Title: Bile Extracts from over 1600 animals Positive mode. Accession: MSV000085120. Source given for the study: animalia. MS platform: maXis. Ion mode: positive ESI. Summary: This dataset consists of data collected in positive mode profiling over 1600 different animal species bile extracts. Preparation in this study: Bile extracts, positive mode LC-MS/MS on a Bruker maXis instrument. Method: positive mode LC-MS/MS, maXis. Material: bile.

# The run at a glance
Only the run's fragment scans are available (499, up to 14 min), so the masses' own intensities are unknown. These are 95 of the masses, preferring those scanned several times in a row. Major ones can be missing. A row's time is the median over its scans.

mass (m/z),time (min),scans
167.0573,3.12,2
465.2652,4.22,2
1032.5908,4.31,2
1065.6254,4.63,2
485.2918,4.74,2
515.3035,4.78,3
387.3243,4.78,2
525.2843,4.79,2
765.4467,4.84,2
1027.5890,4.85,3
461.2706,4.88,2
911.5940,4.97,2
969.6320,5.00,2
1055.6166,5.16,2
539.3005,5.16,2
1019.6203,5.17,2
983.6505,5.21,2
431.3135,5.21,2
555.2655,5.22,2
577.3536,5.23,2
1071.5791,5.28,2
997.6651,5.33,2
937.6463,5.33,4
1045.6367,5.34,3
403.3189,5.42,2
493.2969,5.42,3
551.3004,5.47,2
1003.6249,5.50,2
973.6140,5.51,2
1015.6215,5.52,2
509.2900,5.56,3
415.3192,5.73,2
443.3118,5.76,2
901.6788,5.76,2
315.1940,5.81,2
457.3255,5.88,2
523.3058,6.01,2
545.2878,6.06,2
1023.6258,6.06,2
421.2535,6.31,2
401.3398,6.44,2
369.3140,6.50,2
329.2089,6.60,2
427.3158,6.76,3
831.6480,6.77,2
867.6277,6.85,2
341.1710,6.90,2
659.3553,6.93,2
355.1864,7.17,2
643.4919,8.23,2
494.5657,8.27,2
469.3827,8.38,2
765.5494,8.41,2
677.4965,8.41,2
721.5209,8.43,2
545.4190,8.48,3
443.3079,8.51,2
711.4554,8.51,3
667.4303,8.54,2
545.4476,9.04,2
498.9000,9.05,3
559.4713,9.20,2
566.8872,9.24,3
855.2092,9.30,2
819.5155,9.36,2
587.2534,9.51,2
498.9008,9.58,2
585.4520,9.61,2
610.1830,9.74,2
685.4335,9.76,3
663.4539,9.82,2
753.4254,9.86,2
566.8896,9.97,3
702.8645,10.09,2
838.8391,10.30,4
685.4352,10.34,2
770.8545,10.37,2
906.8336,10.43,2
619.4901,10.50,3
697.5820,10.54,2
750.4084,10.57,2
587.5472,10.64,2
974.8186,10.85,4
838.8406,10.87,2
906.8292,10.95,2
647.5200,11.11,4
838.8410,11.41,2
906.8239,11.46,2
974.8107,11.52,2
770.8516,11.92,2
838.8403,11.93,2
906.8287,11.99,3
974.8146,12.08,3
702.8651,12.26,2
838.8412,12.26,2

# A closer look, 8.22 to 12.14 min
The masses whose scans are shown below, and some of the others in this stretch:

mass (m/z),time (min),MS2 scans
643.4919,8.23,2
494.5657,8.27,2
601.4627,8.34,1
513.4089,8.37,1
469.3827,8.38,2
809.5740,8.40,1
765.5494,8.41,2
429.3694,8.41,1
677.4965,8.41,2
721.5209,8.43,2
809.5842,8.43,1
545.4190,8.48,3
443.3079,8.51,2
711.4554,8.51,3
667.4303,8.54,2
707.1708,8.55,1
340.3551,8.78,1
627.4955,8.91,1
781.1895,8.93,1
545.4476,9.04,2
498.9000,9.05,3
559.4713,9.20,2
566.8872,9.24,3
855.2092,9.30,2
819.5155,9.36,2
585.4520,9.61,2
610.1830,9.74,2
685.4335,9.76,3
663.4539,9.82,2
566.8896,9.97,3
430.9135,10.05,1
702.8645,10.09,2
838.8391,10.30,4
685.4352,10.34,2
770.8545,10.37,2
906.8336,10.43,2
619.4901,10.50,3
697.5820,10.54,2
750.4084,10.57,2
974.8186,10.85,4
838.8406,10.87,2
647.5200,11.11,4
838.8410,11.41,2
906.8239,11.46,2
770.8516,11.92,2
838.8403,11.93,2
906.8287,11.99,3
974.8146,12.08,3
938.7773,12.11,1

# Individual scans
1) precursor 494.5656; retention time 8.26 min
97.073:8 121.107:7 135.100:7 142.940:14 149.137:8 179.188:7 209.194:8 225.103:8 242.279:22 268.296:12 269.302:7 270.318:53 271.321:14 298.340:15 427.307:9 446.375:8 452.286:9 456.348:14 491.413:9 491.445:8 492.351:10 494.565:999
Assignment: Tentative composition C34H72N+.

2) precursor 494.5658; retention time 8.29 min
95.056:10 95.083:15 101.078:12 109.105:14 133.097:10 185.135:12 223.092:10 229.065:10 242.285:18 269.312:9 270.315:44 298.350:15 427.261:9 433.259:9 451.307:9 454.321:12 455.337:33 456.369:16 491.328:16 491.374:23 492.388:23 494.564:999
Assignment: Tentative composition C34H72N+.

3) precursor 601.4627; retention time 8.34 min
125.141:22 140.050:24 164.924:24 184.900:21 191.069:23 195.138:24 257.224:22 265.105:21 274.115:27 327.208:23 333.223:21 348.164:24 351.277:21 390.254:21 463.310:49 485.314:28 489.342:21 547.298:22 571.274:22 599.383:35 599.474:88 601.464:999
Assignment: Tentative composition C36H66KO4+. This ion alone may not settle the call.

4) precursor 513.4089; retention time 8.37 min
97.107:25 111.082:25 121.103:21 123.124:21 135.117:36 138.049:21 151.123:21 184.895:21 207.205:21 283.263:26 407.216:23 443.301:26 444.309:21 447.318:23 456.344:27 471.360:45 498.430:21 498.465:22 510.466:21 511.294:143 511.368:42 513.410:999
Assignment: Mass differences fit C3H6 to 471.360. By mass alone: 135.117 C10H15+. No confident formula. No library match.

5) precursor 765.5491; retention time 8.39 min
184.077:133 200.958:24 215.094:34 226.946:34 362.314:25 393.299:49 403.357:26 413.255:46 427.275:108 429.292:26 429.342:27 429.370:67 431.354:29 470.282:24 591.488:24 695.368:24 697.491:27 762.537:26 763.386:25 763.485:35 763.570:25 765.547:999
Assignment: Tentatively the lipid SM 38:6;O3 (C43H77N2O7P, [M+H]+). This scan alone may not settle the call. (p = 0.68).
Peaks: m/z 765.547 C43H78N2O7P+ precursor | m/z 697.491 C38H70N2O7P+ loss of C5H8 | m/z 427.275 C22H40N2O4P+ | m/z 403.357 C27H47O2+ | m/z 184.077 C12H10NO+

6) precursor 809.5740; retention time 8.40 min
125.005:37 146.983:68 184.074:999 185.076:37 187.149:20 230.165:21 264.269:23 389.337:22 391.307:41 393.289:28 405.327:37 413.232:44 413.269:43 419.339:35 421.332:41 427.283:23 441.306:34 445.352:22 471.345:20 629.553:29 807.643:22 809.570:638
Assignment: Tentative composition C45H82N2O8P+. This scan alone may not settle the call. (p = 0.77).
Peaks: m/z 809.570 C45H82N2O8P+ precursor | m/z 146.983 C4H4O4P+

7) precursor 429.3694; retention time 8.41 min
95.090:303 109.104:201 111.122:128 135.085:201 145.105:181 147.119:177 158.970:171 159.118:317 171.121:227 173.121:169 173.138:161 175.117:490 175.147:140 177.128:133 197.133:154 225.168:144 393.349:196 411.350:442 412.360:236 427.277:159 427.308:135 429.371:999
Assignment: Tentative composition C29H49O2+. Some main peaks are unassigned, so the spectrum may be mixed.

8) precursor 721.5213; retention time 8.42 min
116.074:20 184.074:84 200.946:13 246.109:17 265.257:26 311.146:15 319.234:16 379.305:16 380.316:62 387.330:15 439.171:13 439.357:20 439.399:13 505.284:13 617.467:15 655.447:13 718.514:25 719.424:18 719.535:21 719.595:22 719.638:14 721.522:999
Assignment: Tentatively the lipid SM 36:6;O2 (C41H73N2O6P, [M+H]+). This scan alone may not settle the call. (p = 0.68).
Peaks: m/z 721.522 C41H74N2O6P+ precursor | m/z 380.316 C23H42NO3+ | m/z 246.109 C7H21NO6P+

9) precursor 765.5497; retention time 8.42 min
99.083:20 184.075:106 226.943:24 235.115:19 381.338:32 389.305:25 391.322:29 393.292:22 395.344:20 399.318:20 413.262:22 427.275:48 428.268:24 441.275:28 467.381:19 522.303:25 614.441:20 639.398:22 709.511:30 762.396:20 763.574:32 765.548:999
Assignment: Tentatively the lipid SM 38:6;O3 (C43H77N2O7P, [M+H]+). This scan alone may not settle the call. (p = 0.68).
Peaks: m/z 765.548 C43H78N2O7P+ precursor | m/z 427.275 C22H40N2O4P+

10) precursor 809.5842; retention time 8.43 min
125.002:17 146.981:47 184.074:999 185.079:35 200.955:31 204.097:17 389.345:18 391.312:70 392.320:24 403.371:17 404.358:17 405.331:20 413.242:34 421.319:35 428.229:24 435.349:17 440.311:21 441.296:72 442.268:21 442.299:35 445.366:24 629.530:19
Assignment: Tentative composition C45H82N2O8P+. This scan alone may not settle the call. (p = 0.82)

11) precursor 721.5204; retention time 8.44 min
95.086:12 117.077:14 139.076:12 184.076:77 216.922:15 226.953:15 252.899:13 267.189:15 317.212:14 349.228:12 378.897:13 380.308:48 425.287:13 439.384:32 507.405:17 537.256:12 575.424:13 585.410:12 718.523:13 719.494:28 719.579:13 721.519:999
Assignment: Ion C41H74N2O6P+, likely [M+H]+ of C41H73N2O6P; structure open. This scan alone may not settle the call. (p = 0.73).
Peaks: m/z 721.519 C41H74N2O6P+ precursor | m/z 575.424 C35H60O4P+ | m/z 184.076 C12H10NO+ | m/z 139.076 C8H11O2+ | m/z 95.086 C7H11+

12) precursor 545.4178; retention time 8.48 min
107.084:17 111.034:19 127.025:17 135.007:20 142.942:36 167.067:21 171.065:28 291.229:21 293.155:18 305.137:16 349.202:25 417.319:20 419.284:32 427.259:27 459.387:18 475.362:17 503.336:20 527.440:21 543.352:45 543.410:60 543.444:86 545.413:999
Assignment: Tentative composition C32H58NaO5+. This scan alone may not settle the call.

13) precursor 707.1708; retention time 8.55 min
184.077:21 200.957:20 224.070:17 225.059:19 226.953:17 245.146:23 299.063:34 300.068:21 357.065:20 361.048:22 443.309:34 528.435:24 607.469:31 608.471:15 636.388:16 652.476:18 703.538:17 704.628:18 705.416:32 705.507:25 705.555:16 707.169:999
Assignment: Reads as siloxane background ion. This scan alone may not settle the call. (p = 0.93)

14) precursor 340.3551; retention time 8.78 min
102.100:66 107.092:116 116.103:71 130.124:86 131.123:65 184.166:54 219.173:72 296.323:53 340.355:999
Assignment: Composition C22H46NO+; not identified further. This scan alone may not settle the call.

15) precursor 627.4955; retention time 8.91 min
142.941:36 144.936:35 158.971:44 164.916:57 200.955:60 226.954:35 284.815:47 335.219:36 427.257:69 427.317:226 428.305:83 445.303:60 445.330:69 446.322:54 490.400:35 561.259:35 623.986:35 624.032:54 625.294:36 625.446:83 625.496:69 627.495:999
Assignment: Tentative composition C38H68NaO5+. This ion alone may not settle the call.

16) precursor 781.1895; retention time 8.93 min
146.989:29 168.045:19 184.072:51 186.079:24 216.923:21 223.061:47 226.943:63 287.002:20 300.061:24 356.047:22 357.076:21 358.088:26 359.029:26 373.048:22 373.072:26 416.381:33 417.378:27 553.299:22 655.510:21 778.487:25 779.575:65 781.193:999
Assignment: Reads as siloxane background ion. This scan alone may not settle the call. (p = 0.93)

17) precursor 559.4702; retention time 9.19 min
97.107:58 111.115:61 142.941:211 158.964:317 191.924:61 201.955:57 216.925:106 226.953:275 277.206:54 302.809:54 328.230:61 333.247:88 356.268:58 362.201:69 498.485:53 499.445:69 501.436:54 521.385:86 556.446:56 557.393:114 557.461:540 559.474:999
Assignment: Tentative composition C34H64NaO4+. This ion alone may not settle the call. Some main peaks are unassigned, so the spectrum may be mixed.

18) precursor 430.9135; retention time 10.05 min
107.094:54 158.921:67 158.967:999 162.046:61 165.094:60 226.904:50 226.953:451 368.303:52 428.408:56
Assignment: Reads as salt cluster ion. (p = 0.80)

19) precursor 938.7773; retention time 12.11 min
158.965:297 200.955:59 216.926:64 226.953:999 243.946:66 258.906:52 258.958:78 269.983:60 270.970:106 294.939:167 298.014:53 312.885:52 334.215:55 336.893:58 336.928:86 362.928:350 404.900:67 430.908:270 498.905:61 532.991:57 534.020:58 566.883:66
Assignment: Likely salt cluster ion: C10H17O27P2Na10K2+. This scan alone may not settle the call. (p = 0.67)

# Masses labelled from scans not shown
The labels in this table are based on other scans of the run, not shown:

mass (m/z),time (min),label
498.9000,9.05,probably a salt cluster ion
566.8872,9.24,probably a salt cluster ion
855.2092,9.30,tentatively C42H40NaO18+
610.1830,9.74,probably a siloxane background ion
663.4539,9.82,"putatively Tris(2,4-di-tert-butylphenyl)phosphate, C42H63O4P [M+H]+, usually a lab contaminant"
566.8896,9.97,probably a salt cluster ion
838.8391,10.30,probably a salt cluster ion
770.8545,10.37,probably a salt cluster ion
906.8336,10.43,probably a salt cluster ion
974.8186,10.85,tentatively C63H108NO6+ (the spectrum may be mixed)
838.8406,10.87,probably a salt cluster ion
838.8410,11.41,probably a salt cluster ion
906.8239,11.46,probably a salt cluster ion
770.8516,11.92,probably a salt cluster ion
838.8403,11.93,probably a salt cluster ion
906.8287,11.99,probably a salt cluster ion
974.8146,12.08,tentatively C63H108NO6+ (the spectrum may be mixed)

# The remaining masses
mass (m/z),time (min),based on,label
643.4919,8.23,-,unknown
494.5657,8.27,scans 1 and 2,tentatively C34H72N+
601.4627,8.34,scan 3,"tentatively C36H66KO4+, in a PEG-type series, so probably a contaminant"
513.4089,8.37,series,"probably an ethoxylated polymer, in a series 44.026 Da apart in neutral mass"
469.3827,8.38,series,"probably an ethoxylated polymer, in a series 44.026 Da apart in neutral mass"
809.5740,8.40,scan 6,tentatively C45H82N2O8P+
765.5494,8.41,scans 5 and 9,"tentatively SM 38:6;O3, C43H77N2O7P [M+H]+"
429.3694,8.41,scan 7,tentatively C29H49O2+ (the spectrum may be mixed)
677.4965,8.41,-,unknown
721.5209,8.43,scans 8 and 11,"tentatively SM 36:6;O2, C41H73N2O6P [M+H]+"
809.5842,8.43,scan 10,tentatively C45H82N2O8P+
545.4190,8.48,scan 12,tentatively C32H58NaO5+
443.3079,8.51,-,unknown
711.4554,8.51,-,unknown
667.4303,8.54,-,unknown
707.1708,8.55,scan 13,probably a siloxane background ion
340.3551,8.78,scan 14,probably C22H46NO+
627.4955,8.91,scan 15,tentatively C38H68NaO5+
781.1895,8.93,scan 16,probably a siloxane background ion
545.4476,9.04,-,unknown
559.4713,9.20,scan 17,tentatively C34H64NaO4+ (the spectrum may be mixed)
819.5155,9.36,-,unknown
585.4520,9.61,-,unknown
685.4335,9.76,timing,"probably [M+Na]+ of the molecule that gives 663.4539 (putatively Tris(2,4-di-tert-butylphenyl)phosphate), usually a lab contaminant"
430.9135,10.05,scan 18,probably a salt cluster ion
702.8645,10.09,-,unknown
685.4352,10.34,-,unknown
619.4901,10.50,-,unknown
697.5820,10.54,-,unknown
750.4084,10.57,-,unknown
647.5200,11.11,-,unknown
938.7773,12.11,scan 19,probably a salt cluster ion

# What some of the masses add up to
- At 9.82 min, 2 masses probably come from one molecule, putatively Tris(2,4-di-tert-butylphenyl)phosphate (C42H63O4P), usually a lab contaminant: 663.4539 [M+H]+ and 685.4335 [M+Na]+.